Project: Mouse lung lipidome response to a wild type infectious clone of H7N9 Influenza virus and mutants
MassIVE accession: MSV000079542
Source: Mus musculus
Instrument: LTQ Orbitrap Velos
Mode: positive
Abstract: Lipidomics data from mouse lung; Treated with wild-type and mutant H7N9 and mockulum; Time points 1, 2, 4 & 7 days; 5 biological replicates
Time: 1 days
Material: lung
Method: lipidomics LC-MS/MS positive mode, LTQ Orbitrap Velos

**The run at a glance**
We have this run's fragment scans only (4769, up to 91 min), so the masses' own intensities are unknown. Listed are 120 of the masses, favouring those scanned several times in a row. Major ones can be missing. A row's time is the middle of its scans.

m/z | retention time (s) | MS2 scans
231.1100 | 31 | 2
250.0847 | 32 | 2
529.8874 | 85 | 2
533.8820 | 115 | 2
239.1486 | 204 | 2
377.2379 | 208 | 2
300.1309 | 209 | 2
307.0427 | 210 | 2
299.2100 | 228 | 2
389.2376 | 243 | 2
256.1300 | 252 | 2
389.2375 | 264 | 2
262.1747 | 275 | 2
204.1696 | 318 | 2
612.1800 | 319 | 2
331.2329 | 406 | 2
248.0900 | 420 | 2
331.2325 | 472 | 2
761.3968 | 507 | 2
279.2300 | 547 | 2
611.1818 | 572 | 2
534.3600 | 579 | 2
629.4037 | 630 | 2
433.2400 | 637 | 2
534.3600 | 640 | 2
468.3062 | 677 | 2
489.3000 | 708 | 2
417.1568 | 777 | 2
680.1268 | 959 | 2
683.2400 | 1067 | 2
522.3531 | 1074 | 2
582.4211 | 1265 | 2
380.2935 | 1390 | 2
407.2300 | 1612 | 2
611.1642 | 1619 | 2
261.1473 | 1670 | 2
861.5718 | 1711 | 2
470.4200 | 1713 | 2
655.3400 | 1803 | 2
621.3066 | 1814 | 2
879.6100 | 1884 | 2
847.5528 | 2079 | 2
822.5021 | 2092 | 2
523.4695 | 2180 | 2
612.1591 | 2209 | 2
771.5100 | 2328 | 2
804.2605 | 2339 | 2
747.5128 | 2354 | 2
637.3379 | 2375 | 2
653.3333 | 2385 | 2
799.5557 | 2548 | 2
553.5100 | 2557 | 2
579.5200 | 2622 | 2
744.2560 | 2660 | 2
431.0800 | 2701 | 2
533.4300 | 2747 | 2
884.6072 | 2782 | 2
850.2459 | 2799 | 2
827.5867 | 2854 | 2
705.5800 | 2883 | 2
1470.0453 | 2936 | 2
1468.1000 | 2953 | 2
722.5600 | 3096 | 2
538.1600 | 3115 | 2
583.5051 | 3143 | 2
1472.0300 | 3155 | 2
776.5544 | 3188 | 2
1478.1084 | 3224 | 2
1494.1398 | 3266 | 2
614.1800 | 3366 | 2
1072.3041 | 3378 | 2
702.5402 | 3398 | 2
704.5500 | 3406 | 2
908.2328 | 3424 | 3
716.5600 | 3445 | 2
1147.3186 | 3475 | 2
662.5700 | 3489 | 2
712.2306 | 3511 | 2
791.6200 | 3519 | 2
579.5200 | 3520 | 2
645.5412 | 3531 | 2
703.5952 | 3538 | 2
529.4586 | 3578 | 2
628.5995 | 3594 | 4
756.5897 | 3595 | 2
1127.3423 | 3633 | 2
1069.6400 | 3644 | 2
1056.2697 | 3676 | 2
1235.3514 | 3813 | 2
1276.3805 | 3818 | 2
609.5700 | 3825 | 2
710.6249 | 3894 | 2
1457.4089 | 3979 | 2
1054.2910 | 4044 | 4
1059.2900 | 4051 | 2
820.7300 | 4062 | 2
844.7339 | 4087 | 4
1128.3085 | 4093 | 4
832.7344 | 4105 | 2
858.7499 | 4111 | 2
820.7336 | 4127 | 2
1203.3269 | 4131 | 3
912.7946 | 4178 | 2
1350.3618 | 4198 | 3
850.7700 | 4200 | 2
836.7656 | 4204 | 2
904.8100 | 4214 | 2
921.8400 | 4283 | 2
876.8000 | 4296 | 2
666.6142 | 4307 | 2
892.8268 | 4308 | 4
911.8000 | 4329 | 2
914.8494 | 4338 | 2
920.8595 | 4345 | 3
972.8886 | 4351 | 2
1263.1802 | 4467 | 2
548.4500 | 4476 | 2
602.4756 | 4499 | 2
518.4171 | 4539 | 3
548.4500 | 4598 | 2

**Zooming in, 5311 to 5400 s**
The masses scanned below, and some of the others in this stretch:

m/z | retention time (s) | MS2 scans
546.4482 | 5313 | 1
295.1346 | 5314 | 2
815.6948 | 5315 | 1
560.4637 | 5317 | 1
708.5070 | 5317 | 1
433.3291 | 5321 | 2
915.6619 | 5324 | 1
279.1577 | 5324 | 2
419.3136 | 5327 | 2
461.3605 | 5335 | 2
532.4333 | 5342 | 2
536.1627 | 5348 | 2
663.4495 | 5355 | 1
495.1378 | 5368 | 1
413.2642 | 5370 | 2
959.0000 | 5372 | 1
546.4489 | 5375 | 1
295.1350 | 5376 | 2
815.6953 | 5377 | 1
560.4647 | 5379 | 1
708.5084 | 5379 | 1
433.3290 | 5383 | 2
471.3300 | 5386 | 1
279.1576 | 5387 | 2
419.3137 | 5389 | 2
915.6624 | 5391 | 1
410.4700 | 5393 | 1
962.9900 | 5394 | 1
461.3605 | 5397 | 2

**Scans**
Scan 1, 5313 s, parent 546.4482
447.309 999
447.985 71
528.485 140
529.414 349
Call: Tentative composition C34H60NO4+. A better scan would help confirm this. Some main peaks are unassigned, so the spectrum may be mixed.

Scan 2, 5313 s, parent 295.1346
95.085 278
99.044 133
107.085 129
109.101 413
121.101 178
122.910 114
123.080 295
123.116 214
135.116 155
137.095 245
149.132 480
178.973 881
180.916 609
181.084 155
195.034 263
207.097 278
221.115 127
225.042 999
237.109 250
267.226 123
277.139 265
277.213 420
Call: Reads as siloxane background ion. A better scan would help confirm this. (p = 0.93)

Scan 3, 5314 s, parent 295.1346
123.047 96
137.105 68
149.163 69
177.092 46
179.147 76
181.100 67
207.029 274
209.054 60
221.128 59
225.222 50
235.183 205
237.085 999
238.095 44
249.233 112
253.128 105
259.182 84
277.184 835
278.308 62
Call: Reads as siloxane background ion. A better scan would help confirm this. (p = 0.93)

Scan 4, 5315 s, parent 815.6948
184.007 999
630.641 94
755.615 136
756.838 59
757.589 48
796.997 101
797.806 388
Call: Tentative composition C47H96N2O6P+.

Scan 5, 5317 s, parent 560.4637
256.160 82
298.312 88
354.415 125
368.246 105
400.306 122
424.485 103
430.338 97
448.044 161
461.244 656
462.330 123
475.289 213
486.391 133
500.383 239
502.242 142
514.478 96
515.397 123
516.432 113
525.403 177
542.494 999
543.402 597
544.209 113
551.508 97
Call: Tentative composition C35H62NO4+. A better scan would help confirm this. Some main peaks are unassigned, so the spectrum may be mixed.

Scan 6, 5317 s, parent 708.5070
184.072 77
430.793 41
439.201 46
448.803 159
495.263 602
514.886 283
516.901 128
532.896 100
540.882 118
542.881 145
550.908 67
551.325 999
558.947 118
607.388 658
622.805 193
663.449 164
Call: Ranked ion formulas (unconfirmed): C44H71NO4P+ 0.10. Losses from the precursor: C2H7N to 663.449.

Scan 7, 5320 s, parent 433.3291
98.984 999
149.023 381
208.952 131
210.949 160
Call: Tentative composition C27H45O4+. A better scan would help confirm this. Some main peaks are unassigned, so the spectrum may be mixed.

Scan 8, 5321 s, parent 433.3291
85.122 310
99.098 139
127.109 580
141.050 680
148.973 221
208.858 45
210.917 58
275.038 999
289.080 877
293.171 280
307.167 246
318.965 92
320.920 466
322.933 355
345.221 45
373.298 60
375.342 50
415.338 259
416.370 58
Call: Tentative composition C27H45O4+. A better scan would help confirm this. Some main peaks are unassigned, so the spectrum may be mixed.

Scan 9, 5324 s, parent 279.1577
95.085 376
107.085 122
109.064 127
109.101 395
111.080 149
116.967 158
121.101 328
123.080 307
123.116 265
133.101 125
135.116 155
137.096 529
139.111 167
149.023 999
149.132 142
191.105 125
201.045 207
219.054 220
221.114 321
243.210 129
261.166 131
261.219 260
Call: Ion C16H23O4+, likely [M+H]+ of C16H22O4; structure open. (p = 0.71).
Fragment ions: 95.085 C7H11+; 107.085 C8H11+; 109.064 C7H9O+; 109.101 C8H13+; 111.080 C7H11O+; 121.101 C9H13+; 123.080 C8H11O+; 123.116 C9H15+; 133.101 C10H13+; 135.116 C10H15+; 137.096 C9H13O+; 139.111 C9H15O+; 149.023 C8H5O3+; 149.132 C11H17+; 191.105 C12H15O2+ loss of C4H8O2
Chance of each structure for C16H22O4 [M+H]+: Dibutyl phthalate, CCCCOC(=O)c1ccccc1C(=O)OCCCC, p=0.09; Diisobutyl phthalate, CC(C)COC(=O)c1ccccc1C(=O)OCC(C)C, p=0.03; none of these, p=0.88

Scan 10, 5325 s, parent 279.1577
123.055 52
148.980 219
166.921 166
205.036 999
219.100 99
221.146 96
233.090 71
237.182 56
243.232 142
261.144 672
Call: Tentative composition C16H23O4+. Some main peaks are unassigned, so the spectrum may be mixed.

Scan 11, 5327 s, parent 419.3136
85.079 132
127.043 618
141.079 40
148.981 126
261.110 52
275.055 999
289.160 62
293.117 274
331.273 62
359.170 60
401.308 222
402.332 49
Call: Tentative composition C26H43O4+. Some main peaks are unassigned, so the spectrum may be mixed.

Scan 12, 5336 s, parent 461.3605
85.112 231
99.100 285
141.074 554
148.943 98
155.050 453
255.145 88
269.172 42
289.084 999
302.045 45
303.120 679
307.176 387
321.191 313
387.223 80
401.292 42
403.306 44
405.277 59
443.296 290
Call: The ion is C29H49O4+. A better scan would help confirm this. Some main peaks are unassigned, so the spectrum may be mixed.

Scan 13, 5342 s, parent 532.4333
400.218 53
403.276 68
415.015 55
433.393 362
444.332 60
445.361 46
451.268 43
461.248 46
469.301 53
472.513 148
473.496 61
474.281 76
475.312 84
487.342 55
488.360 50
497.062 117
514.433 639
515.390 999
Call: Tentative composition C33H58NO4+. A better scan would help confirm this. Some main peaks are unassigned, so the spectrum may be mixed.

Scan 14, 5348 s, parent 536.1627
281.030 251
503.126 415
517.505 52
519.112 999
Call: Reads as siloxane background ion. A better scan would help confirm this. (p = 0.93)

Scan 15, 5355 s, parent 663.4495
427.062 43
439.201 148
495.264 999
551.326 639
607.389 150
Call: Likely Tris(2,4-di-tert-butylphenyl)phosphate, CC(C)(C)c1ccc(OP(=O)(Oc2ccc(C(C)(C)C)cc2C(C)(C)C)Oc2ccc(C(C)(C)C)cc2C(C)(C)C)c(C(C)(C)C)c1 (C42H63O4P, [M+H]+). (p = 0.80).
Fragment ions: 439.201 C26H32O4P+; 495.264 C30H40O4P+; 551.326 C34H48O4P+; 607.389 C38H56O4P+ loss of C4H8
Chance of each structure for C42H63O4P [M+H]+: Tris(2,4-di-tert-butylphenyl)phosphate, CC(C)(C)c1ccc(OP(=O)(Oc2ccc(C(C)(C)C)cc2C(C)(C)C)Oc2ccc(C(C)(C)C)cc2C(C)(C)C)c(C(C)(C)C)c1, p=0.80; tris(3,5-ditert-butylphenyl) phosphate, CC(C)(C)c1cc(OP(=O)(Oc2cc(C(C)(C)C)cc(C(C)(C)C)c2)Oc2cc(C(C)(C)C)cc(C(C)(C)C)c2)cc(C(C)(C)C)c1, p=0.04; none of these, p=0.16

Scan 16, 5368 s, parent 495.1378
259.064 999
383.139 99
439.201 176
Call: Ranked ion formulas (unconfirmed): C20H28N2NaO9S+ 0.08.

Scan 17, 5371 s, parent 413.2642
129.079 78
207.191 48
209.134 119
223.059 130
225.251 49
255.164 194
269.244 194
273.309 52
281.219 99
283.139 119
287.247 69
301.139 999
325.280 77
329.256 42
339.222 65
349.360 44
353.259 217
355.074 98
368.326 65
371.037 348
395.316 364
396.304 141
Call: Tentative composition C24H38NaO4+.

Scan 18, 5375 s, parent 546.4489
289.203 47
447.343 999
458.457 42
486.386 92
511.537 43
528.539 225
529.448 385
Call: Tentative composition C34H60NO4+. (p = 0.80).
Fragment ions: 447.343 C28H47O4+ loss of C6H13N; 529.448 C34H59NO3+•

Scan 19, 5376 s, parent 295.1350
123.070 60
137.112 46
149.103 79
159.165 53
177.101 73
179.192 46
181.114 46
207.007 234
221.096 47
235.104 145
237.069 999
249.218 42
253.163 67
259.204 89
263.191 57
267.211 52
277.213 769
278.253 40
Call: Reads as siloxane background ion. A better scan would help confirm this. (p = 0.93)

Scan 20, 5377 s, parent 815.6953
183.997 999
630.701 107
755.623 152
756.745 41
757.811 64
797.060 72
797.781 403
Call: Tentative composition C47H96N2O6P+. Some main peaks are unassigned, so the spectrum may be mixed.

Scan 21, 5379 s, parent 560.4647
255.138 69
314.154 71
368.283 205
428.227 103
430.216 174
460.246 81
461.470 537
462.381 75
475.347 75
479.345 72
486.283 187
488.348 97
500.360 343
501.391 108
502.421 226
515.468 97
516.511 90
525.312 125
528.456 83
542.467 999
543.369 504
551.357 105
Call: Tentative composition C35H62NO4+. A better scan would help confirm this. Some main peaks are unassigned, so the spectrum may be mixed.

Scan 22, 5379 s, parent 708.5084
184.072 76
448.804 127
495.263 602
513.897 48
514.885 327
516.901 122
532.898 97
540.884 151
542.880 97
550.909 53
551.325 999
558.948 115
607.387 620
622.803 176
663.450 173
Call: Ranked ion formulas (unconfirmed): C44H71NO4P+ 0.10. Losses from the precursor: C2H7N to 663.450.

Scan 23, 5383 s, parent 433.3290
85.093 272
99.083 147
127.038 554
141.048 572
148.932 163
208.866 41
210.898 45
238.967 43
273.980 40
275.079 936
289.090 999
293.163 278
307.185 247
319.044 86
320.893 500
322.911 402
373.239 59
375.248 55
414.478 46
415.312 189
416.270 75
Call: Tentative composition C27H45O4+. A better scan would help confirm this. Some main peaks are unassigned, so the spectrum may be mixed.

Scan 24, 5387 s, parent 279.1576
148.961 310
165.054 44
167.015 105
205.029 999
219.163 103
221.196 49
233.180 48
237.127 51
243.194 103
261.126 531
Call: The ion is C16H23O4+. A better scan would help confirm this. Some main peaks are unassigned, so the spectrum may be mixed.

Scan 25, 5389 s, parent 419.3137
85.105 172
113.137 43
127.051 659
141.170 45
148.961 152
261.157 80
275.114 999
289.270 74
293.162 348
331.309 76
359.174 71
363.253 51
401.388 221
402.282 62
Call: Tentative composition C26H43O4+. A better scan would help confirm this. Some main peaks are unassigned, so the spectrum may be mixed.

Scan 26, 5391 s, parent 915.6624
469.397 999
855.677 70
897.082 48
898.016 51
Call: Tentative composition C56H92NaO8+. (p = 0.56).
Fragment ions: 469.397 C30H54NaO2+

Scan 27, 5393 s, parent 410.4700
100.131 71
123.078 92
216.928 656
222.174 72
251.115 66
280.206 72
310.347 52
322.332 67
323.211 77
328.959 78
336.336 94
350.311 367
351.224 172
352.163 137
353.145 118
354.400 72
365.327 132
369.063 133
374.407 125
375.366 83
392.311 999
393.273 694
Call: Tentative composition C28H60N+.

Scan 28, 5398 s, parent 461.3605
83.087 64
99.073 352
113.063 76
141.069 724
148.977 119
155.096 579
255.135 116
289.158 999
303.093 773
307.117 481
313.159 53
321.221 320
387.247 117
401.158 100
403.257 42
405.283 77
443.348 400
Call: Tentative composition C29H49O4+. Some main peaks are unassigned, so the spectrum may be mixed.

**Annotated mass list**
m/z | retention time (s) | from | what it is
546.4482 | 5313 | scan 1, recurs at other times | tentatively C34H60NO4+ (the spectrum may be mixed) (perhaps background, or a peak's tail)
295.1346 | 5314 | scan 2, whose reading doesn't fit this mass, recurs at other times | unknown (perhaps background, or a peak's tail)
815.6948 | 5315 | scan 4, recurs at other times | tentatively C47H96N2O6P+ (perhaps background, or a peak's tail)
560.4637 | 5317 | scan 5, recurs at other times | tentatively C35H62NO4+ (the spectrum may be mixed) (perhaps background, or a peak's tail)
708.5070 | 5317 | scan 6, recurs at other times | unknown (perhaps background, or a peak's tail)
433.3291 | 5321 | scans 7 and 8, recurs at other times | tentatively C27H45O4+ (the spectrum may be mixed) (perhaps background, or a peak's tail)
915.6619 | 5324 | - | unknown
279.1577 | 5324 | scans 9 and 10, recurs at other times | probably C16H22O4 [M+H]+ (perhaps background, or a peak's tail)
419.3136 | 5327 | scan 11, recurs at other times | tentatively C26H43O4+ (the spectrum may be mixed) (perhaps background, or a peak's tail)
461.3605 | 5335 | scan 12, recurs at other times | probably C29H49O4+ (the spectrum may be mixed) (perhaps background, or a peak's tail)
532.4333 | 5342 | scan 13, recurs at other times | tentatively C33H58NO4+ (the spectrum may be mixed) (perhaps background, or a peak's tail)
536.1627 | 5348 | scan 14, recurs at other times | probably a siloxane background ion (perhaps background, or a peak's tail)
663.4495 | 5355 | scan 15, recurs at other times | likely Tris(2,4-di-tert-butylphenyl)phosphate, C42H63O4P [M+H]+, usually a lab contaminant (perhaps background, or a peak's tail)
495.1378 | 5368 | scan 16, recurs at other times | unknown (perhaps background, or a peak's tail)
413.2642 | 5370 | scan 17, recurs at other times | tentatively C24H38NaO4+ (perhaps background, or a peak's tail)
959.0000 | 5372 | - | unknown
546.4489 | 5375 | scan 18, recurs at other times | tentatively C34H60NO4+ (perhaps background, or a peak's tail)
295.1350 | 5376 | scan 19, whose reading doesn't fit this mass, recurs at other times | unknown (perhaps background, or a peak's tail)
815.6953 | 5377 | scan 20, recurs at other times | tentatively C47H96N2O6P+ (the spectrum may be mixed) (perhaps background, or a peak's tail)
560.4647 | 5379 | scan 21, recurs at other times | tentatively C35H62NO4+ (the spectrum may be mixed) (perhaps background, or a peak's tail)
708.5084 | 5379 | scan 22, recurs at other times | unknown (perhaps background, or a peak's tail)
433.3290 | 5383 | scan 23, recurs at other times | tentatively C27H45O4+ (the spectrum may be mixed) (perhaps background, or a peak's tail)
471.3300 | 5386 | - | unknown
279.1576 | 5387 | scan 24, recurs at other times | probably C16H23O4+ (the spectrum may be mixed) (perhaps background, or a peak's tail)
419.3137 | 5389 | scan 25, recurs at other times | tentatively C26H43O4+ (the spectrum may be mixed) (perhaps background, or a peak's tail)
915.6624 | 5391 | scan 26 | tentatively C56H92NaO8+
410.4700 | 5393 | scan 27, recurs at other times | tentatively C28H60N+ (perhaps background, or a peak's tail)
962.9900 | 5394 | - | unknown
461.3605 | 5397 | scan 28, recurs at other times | tentatively C29H49O4+ (the spectrum may be mixed) (perhaps background, or a peak's tail)